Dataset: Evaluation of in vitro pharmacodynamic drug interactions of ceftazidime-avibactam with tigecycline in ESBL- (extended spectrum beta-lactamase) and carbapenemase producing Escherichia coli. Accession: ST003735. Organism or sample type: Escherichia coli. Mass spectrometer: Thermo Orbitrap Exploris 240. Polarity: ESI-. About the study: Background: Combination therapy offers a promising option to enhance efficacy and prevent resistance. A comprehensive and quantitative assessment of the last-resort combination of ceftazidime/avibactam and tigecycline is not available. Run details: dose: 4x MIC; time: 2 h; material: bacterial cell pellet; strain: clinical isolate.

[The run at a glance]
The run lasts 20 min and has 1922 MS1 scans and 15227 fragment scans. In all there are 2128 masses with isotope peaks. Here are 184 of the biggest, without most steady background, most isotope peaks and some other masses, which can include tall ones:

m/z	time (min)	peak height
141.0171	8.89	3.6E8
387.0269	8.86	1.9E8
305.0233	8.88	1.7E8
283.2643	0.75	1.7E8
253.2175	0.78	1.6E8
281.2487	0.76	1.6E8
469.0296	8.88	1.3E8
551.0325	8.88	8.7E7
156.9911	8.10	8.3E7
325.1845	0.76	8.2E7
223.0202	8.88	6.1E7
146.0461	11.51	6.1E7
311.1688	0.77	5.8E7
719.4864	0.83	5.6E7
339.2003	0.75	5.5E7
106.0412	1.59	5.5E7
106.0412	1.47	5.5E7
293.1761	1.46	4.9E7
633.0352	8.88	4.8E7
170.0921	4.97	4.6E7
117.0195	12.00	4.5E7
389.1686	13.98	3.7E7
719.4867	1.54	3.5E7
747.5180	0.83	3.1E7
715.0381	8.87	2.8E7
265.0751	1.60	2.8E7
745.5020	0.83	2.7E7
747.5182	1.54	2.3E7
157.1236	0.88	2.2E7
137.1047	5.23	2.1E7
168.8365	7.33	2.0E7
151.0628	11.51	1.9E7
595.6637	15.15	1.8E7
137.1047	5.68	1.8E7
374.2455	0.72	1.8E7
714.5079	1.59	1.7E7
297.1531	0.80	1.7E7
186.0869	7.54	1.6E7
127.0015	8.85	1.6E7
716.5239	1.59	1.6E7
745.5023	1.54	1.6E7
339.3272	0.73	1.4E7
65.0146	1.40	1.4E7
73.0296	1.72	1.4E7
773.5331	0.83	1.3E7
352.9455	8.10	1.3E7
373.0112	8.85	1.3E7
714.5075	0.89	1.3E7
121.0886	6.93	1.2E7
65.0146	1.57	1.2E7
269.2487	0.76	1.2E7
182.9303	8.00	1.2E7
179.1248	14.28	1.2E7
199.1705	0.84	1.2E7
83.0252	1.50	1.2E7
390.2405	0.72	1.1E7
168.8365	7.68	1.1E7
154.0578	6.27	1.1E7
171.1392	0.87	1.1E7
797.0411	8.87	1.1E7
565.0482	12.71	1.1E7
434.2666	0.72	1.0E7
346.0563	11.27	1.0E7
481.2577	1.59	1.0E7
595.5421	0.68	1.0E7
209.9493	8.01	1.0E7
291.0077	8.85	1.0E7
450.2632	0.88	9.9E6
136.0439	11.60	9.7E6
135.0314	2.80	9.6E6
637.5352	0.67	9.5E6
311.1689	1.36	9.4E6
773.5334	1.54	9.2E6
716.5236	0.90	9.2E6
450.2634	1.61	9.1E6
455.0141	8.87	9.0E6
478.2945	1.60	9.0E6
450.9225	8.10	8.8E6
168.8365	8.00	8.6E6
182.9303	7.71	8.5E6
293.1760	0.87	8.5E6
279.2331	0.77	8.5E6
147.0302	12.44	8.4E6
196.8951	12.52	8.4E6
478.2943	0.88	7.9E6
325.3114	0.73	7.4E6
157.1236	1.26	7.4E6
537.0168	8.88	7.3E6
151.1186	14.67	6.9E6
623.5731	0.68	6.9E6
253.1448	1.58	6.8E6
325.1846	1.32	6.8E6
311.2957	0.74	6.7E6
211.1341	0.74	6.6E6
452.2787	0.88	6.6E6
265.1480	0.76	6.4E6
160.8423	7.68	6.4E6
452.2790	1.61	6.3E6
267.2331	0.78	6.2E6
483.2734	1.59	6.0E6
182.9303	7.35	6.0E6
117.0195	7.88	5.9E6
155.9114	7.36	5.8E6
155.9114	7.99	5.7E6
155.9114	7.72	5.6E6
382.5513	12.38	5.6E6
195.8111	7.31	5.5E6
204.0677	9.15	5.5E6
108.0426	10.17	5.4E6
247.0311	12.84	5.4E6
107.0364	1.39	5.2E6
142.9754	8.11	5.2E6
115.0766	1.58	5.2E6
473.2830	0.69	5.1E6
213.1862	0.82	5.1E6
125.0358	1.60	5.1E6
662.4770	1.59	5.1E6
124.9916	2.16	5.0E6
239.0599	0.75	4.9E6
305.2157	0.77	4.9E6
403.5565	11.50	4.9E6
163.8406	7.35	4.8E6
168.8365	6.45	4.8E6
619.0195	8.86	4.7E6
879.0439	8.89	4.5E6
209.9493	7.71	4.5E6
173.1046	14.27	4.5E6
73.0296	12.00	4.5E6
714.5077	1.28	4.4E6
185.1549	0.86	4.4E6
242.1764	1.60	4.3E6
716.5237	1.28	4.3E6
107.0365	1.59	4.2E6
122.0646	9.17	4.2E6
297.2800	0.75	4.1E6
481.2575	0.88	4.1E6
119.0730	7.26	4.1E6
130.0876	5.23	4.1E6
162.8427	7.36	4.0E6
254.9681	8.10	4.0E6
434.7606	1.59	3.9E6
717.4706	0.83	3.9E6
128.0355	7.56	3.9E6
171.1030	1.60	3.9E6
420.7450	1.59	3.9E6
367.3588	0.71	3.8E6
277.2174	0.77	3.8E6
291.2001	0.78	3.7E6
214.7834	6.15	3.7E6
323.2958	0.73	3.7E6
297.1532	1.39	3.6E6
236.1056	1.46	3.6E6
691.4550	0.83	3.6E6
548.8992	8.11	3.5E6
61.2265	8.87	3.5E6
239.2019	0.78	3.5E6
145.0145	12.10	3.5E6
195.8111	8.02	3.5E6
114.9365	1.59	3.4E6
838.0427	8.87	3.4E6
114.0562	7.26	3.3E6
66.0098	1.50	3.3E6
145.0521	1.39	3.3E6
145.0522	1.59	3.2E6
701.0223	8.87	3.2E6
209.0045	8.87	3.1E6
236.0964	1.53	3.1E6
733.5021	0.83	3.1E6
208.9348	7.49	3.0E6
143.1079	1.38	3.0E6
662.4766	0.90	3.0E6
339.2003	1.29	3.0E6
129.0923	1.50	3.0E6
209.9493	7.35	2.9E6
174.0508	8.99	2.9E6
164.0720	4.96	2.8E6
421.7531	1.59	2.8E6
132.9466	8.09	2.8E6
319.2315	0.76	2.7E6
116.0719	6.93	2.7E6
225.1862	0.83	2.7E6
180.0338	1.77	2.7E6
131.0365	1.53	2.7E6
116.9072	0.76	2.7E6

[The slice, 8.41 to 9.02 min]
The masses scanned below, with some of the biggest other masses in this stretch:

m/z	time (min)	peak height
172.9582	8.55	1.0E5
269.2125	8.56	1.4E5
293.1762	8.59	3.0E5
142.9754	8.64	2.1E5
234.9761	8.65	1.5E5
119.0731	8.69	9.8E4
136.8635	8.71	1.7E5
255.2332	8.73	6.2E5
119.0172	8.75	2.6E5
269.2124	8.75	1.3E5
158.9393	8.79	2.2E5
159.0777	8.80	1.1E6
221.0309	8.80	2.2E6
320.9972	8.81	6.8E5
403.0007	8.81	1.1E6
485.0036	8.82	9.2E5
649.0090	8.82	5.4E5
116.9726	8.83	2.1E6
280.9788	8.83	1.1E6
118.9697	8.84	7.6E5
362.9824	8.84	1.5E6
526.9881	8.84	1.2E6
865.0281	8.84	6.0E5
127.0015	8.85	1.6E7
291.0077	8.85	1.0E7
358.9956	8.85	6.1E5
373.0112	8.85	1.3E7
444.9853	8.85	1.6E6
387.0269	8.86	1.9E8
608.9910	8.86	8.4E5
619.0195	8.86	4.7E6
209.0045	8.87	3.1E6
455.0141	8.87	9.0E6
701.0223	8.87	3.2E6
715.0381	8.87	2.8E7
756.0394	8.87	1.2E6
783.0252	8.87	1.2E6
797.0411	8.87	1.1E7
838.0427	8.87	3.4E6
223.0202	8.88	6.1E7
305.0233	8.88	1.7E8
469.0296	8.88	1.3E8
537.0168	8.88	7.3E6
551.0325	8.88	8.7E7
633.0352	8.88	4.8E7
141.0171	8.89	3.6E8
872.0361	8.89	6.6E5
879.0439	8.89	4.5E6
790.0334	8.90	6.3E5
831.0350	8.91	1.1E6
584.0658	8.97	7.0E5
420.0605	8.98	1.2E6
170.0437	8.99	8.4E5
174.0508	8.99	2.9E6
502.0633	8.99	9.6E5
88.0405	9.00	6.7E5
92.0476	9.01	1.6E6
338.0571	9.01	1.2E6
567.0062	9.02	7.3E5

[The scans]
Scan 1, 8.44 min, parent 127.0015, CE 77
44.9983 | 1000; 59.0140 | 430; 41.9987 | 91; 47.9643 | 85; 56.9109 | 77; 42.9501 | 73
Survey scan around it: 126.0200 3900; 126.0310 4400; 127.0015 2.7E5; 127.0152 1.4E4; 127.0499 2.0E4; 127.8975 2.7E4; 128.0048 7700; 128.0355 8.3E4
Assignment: Reads as salt cluster ion (C3H4O4Na-). (p = 0.97)

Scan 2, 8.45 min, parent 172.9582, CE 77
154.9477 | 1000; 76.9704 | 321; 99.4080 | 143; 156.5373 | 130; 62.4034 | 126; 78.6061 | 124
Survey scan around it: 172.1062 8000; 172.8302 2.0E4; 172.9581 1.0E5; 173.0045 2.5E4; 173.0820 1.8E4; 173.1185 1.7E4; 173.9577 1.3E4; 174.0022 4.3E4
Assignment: Ion formula probably C2H5O5S2-. This scan alone may not settle the call. (p = 0.87).
Fragment ions:
- 76.9704: CHO2S-
- 154.9477: C2H3O4S2-

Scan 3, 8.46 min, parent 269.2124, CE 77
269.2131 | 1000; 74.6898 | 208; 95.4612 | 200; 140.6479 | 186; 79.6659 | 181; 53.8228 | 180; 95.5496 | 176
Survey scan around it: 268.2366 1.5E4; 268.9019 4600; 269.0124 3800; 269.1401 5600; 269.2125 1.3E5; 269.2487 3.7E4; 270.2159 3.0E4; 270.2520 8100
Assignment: Ion formula probably C16H29O3-. This scan alone may not settle the call.

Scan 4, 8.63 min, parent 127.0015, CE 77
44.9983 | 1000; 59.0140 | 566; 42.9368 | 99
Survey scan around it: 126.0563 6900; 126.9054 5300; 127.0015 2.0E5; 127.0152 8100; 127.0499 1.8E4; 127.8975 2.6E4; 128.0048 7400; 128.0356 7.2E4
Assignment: Reads as salt cluster ion (C3H4O4Na-). This scan alone may not settle the call. (p = 0.95)

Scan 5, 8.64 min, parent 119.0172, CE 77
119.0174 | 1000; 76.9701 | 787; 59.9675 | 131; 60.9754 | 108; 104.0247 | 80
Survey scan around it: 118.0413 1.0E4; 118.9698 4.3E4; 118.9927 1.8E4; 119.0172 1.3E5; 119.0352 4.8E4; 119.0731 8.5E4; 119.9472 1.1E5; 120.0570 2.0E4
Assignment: Ion formula probably C4H7O2S-. (p = 0.51) The spectrum may be mixed.
Fragment ions:
- 60.9754: CHOS-
- 76.9701: CHO2S-
- 119.0174: C4H7O2S- (precursor)

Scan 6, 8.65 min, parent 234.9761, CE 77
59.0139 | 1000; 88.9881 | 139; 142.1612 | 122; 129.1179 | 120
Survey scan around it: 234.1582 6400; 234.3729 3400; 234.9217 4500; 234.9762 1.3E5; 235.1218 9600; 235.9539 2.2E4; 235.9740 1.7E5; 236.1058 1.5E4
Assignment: Likely inorganic or metal-containing ion. This scan alone may not settle the call. (p = 0.78)

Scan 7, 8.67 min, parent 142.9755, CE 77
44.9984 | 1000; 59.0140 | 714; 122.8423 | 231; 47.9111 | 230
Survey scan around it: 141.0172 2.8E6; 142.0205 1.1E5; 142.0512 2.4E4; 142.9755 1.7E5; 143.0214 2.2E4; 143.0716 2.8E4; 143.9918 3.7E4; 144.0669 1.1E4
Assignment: Reads as salt cluster ion (C3H4O4K-). This scan alone may not settle the call. (p = 0.95)

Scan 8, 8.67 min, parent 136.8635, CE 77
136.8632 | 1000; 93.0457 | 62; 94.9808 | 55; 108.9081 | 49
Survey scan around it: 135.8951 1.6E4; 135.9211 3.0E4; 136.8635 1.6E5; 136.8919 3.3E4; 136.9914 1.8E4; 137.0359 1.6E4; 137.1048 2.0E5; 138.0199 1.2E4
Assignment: Likely inorganic or metal-containing ion. This scan alone may not settle the call. (p = 0.78) The spectrum may be mixed.

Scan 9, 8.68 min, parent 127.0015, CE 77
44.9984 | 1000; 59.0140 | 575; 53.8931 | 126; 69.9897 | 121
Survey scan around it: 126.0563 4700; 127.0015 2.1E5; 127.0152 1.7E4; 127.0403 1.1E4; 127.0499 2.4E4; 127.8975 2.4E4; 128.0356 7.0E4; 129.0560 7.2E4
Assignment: Reads as salt cluster ion (C3H4O4Na-). This scan alone may not settle the call. (p = 0.95)

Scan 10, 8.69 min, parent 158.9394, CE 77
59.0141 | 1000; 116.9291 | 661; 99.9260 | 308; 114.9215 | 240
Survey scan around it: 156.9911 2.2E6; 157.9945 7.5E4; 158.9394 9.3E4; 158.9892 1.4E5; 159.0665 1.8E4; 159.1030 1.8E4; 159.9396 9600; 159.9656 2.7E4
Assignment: Likely inorganic or metal-containing ion. (p = 0.80) The spectrum may be mixed.

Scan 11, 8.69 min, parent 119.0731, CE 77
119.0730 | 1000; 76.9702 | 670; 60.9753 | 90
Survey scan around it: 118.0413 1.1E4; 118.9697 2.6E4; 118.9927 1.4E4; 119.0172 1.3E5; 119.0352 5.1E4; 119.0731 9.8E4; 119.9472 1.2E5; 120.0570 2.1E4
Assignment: Likely inorganic or metal-containing ion. (p = 0.80) The spectrum may be mixed.

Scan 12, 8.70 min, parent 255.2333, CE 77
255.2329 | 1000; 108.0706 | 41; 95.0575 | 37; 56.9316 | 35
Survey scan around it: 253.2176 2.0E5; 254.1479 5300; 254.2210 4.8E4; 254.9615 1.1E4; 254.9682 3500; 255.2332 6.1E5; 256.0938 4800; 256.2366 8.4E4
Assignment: Composition C16H31O2-; not identified further.

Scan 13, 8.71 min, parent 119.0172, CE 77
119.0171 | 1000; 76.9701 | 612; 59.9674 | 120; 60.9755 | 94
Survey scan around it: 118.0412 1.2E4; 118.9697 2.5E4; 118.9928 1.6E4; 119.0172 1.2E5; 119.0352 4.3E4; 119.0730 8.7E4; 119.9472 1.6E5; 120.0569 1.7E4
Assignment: Ion formula probably C4H7O2S-. (p = 0.51) Likely class: Sulfonyls. The spectrum may be mixed.
Fragment ions:
- 60.9755: CHOS-
- 76.9701: CHO2S-
- 119.0171: C4H7O2S- (precursor)

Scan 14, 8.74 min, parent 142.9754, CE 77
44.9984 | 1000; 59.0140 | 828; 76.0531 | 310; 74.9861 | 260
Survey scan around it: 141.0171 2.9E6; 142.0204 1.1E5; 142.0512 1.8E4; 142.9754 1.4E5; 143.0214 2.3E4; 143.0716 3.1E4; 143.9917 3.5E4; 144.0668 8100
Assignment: Reads as salt cluster ion (C3H4O4K-). This scan alone may not settle the call. (p = 0.95)

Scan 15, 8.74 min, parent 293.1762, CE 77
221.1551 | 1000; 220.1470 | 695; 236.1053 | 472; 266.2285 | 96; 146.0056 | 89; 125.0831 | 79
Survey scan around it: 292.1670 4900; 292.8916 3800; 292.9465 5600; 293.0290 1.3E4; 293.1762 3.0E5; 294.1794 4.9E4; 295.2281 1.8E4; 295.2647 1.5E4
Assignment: Candidate ion formulas, none certain: C17H25O4- 0.88. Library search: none.

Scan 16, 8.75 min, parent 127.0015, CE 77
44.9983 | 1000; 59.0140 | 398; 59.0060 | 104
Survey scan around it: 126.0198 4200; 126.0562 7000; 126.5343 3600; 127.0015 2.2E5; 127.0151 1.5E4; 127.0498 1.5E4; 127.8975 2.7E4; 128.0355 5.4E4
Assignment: Reads as salt cluster ion (C3H4O4Na-). This scan alone may not settle the call. (p = 0.95)

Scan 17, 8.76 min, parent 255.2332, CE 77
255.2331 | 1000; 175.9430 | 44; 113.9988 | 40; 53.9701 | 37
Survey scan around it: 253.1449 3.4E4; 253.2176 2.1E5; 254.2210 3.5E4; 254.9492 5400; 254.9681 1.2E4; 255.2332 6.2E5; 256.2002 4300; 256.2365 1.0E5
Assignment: Composition C16H31O2-; not identified further.

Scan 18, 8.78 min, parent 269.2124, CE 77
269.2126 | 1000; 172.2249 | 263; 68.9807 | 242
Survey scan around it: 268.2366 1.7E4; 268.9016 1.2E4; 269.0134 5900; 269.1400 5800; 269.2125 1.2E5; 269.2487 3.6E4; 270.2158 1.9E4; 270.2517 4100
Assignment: Ion formula probably C16H29O3-. This scan alone may not settle the call.

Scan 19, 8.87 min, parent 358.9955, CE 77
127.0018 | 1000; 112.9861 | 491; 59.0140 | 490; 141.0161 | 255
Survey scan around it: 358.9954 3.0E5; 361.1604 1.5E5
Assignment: Reads as salt cluster ion (C8H9O8F3Na3-). (p = 0.96)

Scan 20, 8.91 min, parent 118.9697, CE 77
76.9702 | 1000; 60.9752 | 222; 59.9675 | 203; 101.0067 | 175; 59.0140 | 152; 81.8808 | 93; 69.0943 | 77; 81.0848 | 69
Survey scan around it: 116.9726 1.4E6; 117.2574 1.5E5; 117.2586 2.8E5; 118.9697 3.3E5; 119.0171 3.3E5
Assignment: Likely inorganic or metal-containing ion. (p = 0.80)

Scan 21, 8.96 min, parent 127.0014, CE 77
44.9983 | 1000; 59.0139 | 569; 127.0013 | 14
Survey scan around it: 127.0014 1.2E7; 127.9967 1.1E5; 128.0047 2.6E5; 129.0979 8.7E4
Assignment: Reads as salt cluster ion (C3H4O4Na-). (p = 0.97)

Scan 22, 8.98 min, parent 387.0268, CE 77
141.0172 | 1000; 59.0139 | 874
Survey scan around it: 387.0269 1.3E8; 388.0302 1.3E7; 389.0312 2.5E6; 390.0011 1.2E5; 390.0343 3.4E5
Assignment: Reads as salt cluster ion (C10H15O10Na4-). (p = 0.95)

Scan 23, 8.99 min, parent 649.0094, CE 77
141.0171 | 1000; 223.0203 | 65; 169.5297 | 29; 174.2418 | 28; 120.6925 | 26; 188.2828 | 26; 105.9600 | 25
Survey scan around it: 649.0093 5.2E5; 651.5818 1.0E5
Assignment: Reads as salt cluster ion (C14H24O18PNa6-). (p = 0.78)

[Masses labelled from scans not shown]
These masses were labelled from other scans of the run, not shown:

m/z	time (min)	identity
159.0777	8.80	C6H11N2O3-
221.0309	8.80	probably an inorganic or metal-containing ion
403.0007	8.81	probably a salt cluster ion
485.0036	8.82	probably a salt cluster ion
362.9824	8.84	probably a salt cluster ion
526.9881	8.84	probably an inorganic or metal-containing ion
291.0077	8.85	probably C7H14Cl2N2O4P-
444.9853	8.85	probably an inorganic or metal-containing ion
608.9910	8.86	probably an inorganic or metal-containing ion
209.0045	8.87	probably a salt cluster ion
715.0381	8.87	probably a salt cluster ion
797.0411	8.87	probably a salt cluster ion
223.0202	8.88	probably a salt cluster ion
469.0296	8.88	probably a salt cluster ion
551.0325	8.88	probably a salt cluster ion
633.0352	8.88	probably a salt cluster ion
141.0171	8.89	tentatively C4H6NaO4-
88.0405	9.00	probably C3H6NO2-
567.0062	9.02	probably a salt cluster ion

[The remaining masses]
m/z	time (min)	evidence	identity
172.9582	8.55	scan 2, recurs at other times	tentatively C2H5O5S2- (perhaps background, or a peak's tail)
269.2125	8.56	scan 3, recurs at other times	tentatively C16H29O3- (perhaps background, or a peak's tail)
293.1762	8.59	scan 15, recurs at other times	unknown (perhaps background, or a peak's tail)
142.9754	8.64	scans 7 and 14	probably a salt cluster ion
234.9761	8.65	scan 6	probably an inorganic or metal-containing ion
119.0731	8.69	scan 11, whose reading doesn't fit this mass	unknown
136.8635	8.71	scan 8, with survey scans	probably an isotope peak of 134.8652
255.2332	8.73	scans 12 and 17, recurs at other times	probably C16H31O2- (perhaps background, or a peak's tail)
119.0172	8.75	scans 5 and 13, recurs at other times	tentatively C4H7O2S- (the spectrum may be mixed) (perhaps background, or a peak's tail)
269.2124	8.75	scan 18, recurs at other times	tentatively C16H29O3- (perhaps background, or a peak's tail)
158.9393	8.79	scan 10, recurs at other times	probably an inorganic or metal-containing ion (perhaps background, or a peak's tail)
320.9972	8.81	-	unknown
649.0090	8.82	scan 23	probably a salt cluster ion
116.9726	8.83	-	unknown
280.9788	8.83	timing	probably [M+Cl]- of the molecule that gives 291.0077 (C6H13Cl2N2O2P)
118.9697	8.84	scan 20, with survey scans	probably an isotope peak of 116.9726
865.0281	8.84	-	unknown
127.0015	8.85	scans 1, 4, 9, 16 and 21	probably a salt cluster ion
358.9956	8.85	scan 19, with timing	probably [M+HCOO+HCOONa]- of the molecule that gives 291.0077 (C6H13Cl2N2O2P)
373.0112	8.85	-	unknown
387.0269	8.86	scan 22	probably a salt cluster ion
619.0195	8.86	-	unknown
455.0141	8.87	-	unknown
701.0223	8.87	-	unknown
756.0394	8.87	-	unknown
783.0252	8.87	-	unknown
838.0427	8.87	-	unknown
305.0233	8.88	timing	probably [M+CH3COO]- of the molecule that gives 291.0077 (C6H13Cl2N2O2P)
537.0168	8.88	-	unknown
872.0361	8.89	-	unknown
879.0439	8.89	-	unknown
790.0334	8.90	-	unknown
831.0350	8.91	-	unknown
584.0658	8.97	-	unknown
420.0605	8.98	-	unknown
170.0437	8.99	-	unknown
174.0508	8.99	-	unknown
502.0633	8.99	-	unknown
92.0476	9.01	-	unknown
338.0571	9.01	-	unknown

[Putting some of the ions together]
- At 8.85 min, 4 masses probably come from one molecule, C6H13Cl2N2O2P: 291.0077 [M+HCOO]-, 305.0233 [M+CH3COO]-, 280.9788 [M+Cl]- and 358.9956 [M+HCOO+HCOONa]-.